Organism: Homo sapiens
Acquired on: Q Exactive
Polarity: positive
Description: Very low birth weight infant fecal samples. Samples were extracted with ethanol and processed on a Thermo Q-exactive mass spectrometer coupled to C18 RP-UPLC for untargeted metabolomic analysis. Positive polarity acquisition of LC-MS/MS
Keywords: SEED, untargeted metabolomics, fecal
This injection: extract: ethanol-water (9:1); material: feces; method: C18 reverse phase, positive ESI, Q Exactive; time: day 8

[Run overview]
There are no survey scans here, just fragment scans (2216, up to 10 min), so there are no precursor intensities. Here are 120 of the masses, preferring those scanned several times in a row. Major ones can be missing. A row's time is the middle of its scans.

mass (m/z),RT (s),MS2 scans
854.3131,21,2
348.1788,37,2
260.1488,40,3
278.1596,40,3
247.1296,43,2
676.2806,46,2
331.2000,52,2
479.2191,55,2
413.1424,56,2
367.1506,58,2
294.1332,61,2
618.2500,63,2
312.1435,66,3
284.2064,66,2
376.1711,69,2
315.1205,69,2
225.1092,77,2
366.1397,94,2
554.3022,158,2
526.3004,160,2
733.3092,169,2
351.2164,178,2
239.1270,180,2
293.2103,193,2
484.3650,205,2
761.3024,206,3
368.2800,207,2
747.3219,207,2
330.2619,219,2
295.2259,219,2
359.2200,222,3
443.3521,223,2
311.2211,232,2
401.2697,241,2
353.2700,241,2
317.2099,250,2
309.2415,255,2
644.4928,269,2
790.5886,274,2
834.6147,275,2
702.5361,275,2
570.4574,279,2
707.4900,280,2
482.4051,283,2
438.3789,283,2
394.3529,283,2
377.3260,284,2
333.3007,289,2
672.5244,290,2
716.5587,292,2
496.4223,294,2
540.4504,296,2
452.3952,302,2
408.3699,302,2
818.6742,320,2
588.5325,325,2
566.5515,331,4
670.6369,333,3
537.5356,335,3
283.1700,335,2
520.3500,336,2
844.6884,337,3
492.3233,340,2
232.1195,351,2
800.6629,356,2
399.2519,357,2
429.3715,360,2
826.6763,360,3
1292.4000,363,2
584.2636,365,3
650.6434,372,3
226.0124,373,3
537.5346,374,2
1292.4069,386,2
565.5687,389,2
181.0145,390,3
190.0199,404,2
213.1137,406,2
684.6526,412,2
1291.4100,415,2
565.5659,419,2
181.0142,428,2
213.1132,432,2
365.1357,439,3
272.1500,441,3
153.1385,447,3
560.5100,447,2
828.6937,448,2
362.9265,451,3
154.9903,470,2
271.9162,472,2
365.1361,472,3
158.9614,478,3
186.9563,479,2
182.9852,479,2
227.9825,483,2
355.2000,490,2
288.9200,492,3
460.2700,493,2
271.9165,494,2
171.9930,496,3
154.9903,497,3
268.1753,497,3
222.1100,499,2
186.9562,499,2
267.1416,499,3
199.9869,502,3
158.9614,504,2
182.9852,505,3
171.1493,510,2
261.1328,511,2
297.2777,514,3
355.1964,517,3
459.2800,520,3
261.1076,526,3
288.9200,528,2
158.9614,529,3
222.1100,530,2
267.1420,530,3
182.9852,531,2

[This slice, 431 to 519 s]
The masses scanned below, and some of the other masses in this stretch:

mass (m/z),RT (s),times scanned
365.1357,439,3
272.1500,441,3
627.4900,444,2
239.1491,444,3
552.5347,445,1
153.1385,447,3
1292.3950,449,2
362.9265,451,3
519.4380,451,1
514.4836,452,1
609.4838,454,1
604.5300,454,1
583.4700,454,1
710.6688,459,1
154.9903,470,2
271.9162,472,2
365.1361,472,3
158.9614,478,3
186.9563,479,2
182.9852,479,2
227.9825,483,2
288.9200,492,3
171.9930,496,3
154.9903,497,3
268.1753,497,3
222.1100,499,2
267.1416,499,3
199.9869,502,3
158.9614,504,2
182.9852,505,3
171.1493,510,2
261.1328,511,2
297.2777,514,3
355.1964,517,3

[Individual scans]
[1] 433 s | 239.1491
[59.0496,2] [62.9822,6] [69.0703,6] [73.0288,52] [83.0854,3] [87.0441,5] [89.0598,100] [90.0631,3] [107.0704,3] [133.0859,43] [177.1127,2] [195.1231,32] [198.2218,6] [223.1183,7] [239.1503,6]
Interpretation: Likely pentaethylene glycol, OCCOCCOCCOCCOCCO (C10H22O6, [M+H]+).
Candidates for C10H22O6 [M+H]+, with the chance of each: pentaethylene glycol, OCCOCCOCCOCCOCCO (0.87) | not listed (0.13)
Peak formulas, by exact mass: 239.1503 C10H23O6+ (precursor) | 223.1183 C9H19O6+ | 195.1231 C8H19O5+ | 133.0859 C6H13O3+ | 89.0598 C4H9O2+ | 87.0441 C4H7O2+ | 73.0288 C3H5O2+ | 69.0703 C5H9+

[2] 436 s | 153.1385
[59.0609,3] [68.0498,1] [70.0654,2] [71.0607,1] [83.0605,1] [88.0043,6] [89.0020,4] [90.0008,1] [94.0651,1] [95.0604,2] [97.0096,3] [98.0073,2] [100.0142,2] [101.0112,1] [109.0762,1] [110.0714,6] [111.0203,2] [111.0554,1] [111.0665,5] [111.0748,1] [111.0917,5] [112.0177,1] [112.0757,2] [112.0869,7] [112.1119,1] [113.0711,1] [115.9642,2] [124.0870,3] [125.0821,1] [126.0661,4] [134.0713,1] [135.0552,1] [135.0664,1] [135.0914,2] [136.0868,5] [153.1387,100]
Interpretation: Best ion formula, uncertain: C9H17N2+.

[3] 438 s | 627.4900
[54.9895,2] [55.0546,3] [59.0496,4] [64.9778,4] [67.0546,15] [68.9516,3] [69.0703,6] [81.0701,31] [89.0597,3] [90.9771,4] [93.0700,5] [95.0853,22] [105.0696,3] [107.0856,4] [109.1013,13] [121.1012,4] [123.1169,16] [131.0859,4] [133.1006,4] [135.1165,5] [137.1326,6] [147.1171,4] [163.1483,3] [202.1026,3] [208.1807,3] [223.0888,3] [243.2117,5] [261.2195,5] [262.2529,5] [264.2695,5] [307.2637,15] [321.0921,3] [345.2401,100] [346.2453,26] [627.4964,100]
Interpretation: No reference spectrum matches. No formula scored well. Fragments with one fitting formula: 137.1326 C10H17+, 123.1169 C9H15+, 109.1013 C8H13+, 95.0853 C7H11+, 93.0700 C7H9+, 81.0701 C6H9+, 69.0703 C5H9+, 67.0546 C5H7+.

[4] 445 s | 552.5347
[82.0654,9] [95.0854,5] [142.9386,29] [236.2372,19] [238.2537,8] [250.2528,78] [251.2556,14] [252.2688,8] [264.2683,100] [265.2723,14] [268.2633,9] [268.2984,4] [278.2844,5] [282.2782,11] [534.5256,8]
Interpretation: Fragments are those of a ceramide. Mass fits Cer 35:1;O2, C35H69NO3, as [M+H]+. Sum composition; the individual chains are not resolved.
Peak formulas, by exact mass: 534.5256 C35H68NO2+ | 282.2782 C18H36NO+ | 278.2844 C19H36N+ | 268.2633 C17H34NO+ | 264.2683 C18H34N+ | 252.2688 C17H34N+ | 250.2528 C17H32N+ | 238.2537 C16H32N+ | 236.2372 C16H30N+ | 95.0854 C7H11+ | 82.0654 C5H8N+

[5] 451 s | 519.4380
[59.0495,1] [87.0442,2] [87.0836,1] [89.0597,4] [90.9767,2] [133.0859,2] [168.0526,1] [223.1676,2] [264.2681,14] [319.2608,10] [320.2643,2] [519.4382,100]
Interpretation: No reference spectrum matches. No formula scored well. Fragments with one fitting formula: 89.0597 C4H9O2+, 87.0442 C4H7O2+, 59.0495 C3H7O+.

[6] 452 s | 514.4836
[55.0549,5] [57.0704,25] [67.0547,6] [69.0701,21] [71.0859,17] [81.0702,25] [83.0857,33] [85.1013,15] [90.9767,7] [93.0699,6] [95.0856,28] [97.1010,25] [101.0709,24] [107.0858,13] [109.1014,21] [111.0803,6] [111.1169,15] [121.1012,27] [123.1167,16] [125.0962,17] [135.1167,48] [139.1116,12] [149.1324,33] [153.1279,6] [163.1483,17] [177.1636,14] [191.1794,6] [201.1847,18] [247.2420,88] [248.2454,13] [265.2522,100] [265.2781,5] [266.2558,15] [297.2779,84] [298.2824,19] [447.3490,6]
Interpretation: Best ion formula, uncertain: C31H64NO4+.
Peak formulas, by exact mass: 297.2779 C19H37O2+ | 265.2522 C18H33O+ | 247.2420 C18H31+ | 201.1847 C12H25O2+ | 191.1794 C14H23+ | 177.1636 C13H21+ | 163.1483 C12H19+ | 153.1279 C10H17O+ | 149.1324 C11H17+ | 139.1116 C9H15O+ | 135.1167 C10H15+ | 125.0962 C8H13O+ | 123.1167 C9H15+ | 121.1012 C9H13+ | 111.1169 C8H15+ | 111.0803 C7H11O+ | 109.1014 C8H13+ | 107.0858 C8H11+ | 97.1010 C7H13+ | 95.0856 C7H11+ | 93.0699 C7H9+ | 85.1013 C6H13+ | 83.0857 C6H11+ | 81.0702 C6H9+ | 71.0859 C5H11+ | 69.0701 C5H9+ | 67.0547 C5H7+ | 57.0704 C4H9+ | 55.0549 C4H7+

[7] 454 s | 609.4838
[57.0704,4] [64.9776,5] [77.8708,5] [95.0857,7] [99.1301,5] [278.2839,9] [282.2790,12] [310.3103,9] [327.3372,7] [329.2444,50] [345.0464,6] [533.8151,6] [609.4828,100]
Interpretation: Likely formula C38H66O4 ([M+Na]+, ion C38H66NaO4+). This ion alone may not settle the call.
Peak formulas, by exact mass: 609.4828 C38H66NaO4+ (precursor) | 329.2444 C20H34NaO2+ | 95.0857 C7H11+ | 57.0704 C4H9+

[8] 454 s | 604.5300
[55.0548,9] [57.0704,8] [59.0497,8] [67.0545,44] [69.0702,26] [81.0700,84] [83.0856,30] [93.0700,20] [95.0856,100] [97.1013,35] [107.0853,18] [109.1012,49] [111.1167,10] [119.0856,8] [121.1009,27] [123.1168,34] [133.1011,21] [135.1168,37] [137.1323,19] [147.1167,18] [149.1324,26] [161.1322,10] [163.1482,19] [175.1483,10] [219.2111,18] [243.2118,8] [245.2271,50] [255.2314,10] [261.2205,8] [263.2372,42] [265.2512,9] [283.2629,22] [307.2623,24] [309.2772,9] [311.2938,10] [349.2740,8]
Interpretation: Appears at about the same time as scan 7, and together they fit one molecule, C38H66O4, as [M+Na]+ there and [M+NH4]+ here. So this ion is probably C38H70NO4+.
Candidates for C38H66O4 [M+NH4]+, with the chance of each: CCCCCC=CCC=CCCCCCCCC(=O)OC(C)OC(=O)CCCCCCCC=CCC=CCCCCC (0.13) | CCCCCC=CCC=CCCCCCCCC(=O)OCCOC(=O)CCCCCCCC=CCC=CCCCCC (0.08) | not listed (0.79)
Peak formulas, by exact mass: 349.2740 C22H37O3+ | 311.2938 C20H39O2+ | 309.2772 C20H37O2+ | 307.2623 C20H35O2+ | 283.2629 C18H35O2+ | 265.2512 C18H33O+ | 263.2372 C18H31O+ | 261.2205 C18H29O+ | 255.2314 C16H31O2+ | 245.2271 C18H29+ | 243.2118 C18H27+ | 219.2111 C16H27+ | 175.1483 C13H19+ | 163.1482 C12H19+ | 161.1322 C12H17+ | 149.1324 C11H17+ | 147.1167 C11H15+ | 137.1323 C10H17+ | 135.1168 C10H15+ | 133.1011 C10H13+ | 123.1168 C9H15+ | 121.1009 C9H13+ | 119.0856 C9H11+ | 111.1167 C8H15+ | 109.1012 C8H13+ | 107.0853 C8H11+ | 97.1013 C7H13+ | 95.0856 C7H11+ | 93.0700 C7H9+ | 83.0856 C6H11+ | 81.0700 C6H9+ | 69.0702 C5H9+ | 67.0545 C5H7+ | 59.0497 C3H7O+ | 57.0704 C4H9+ | 55.0548 C4H7+

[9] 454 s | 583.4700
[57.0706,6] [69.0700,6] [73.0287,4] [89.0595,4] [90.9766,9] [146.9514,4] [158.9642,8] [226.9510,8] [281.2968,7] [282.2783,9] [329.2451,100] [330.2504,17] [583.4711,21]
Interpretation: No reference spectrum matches. No formula scored well. Fragments with one fitting formula: 69.0700 C5H9+, 57.0706 C4H9+.

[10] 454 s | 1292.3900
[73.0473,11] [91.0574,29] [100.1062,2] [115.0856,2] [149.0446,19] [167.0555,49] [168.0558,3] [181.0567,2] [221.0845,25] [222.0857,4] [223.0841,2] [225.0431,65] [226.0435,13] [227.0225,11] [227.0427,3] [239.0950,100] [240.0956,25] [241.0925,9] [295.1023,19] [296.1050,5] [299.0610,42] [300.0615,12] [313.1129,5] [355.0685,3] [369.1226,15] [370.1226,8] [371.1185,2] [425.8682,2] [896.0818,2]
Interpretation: Reads as siloxane background ion.

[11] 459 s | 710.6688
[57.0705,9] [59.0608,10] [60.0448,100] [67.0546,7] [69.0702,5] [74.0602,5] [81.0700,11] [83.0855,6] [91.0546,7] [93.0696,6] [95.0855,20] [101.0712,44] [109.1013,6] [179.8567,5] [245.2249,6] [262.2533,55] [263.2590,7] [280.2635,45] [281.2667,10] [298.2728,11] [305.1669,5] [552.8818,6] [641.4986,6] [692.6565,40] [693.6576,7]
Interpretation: Likely formula C44H87NO5 ([M+H]+, ion C44H88NO5+).
Peak formulas, by exact mass: 692.6565 C44H86NO4+ | 298.2728 C18H36NO2+ | 280.2635 C18H34NO+ | 262.2533 C18H32N+ | 245.2249 C18H29+ | 109.1013 C8H13+ | 95.0855 C7H11+ | 93.0696 C7H9+ | 91.0546 C7H7+ | 83.0855 C6H11+ | 81.0700 C6H9+ | 74.0602 C3H8NO+ | 69.0702 C5H9+ | 67.0546 C5H7+ | 60.0448 C2H6NO+ | 57.0705 C4H9+

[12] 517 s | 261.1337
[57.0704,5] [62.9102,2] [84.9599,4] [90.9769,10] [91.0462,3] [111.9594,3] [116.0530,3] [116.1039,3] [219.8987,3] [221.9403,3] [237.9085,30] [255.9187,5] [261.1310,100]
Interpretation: Reads as inorganic or metal-containing ion.

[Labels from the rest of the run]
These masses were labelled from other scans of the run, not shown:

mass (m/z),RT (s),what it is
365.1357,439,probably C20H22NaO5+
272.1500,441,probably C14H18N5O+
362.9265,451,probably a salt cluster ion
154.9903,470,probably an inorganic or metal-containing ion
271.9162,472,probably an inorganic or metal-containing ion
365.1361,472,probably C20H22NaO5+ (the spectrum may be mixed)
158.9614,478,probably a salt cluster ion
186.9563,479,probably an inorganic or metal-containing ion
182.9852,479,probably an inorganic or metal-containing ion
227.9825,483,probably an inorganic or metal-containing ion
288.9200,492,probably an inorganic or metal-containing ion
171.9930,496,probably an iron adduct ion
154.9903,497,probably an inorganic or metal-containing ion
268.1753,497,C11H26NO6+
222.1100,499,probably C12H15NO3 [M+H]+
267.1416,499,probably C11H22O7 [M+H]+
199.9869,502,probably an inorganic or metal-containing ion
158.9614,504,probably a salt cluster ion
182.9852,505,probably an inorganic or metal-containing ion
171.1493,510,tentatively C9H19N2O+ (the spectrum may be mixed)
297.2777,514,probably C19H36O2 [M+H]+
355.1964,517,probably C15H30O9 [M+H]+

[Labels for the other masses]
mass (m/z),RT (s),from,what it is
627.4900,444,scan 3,not assigned
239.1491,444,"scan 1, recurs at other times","likely pentaethylene glycol, C10H22O6 [M+H]+, usually a lab contaminant (perhaps background, or a peak's tail)"
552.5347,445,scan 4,"Cer 35:1;O2, C35H69NO3 [M+H]+"
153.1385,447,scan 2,tentatively C9H17N2+
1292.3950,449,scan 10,probably a siloxane background ion
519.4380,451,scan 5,not assigned
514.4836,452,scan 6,tentatively C31H64NO4+
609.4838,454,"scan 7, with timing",probably [M+Na]+ of the molecule that gives 604.5300 (C38H66O4)
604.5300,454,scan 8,probably C38H66O4 [M+NH4]+
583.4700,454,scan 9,not assigned
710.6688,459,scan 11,probably C44H87NO5 [M+H]+
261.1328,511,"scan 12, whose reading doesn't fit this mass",not assigned

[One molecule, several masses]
- At 454 s, 2 masses probably come from one molecule, C38H66O4: 604.5300 [M+NH4]+ and 609.4838 [M+Na]+.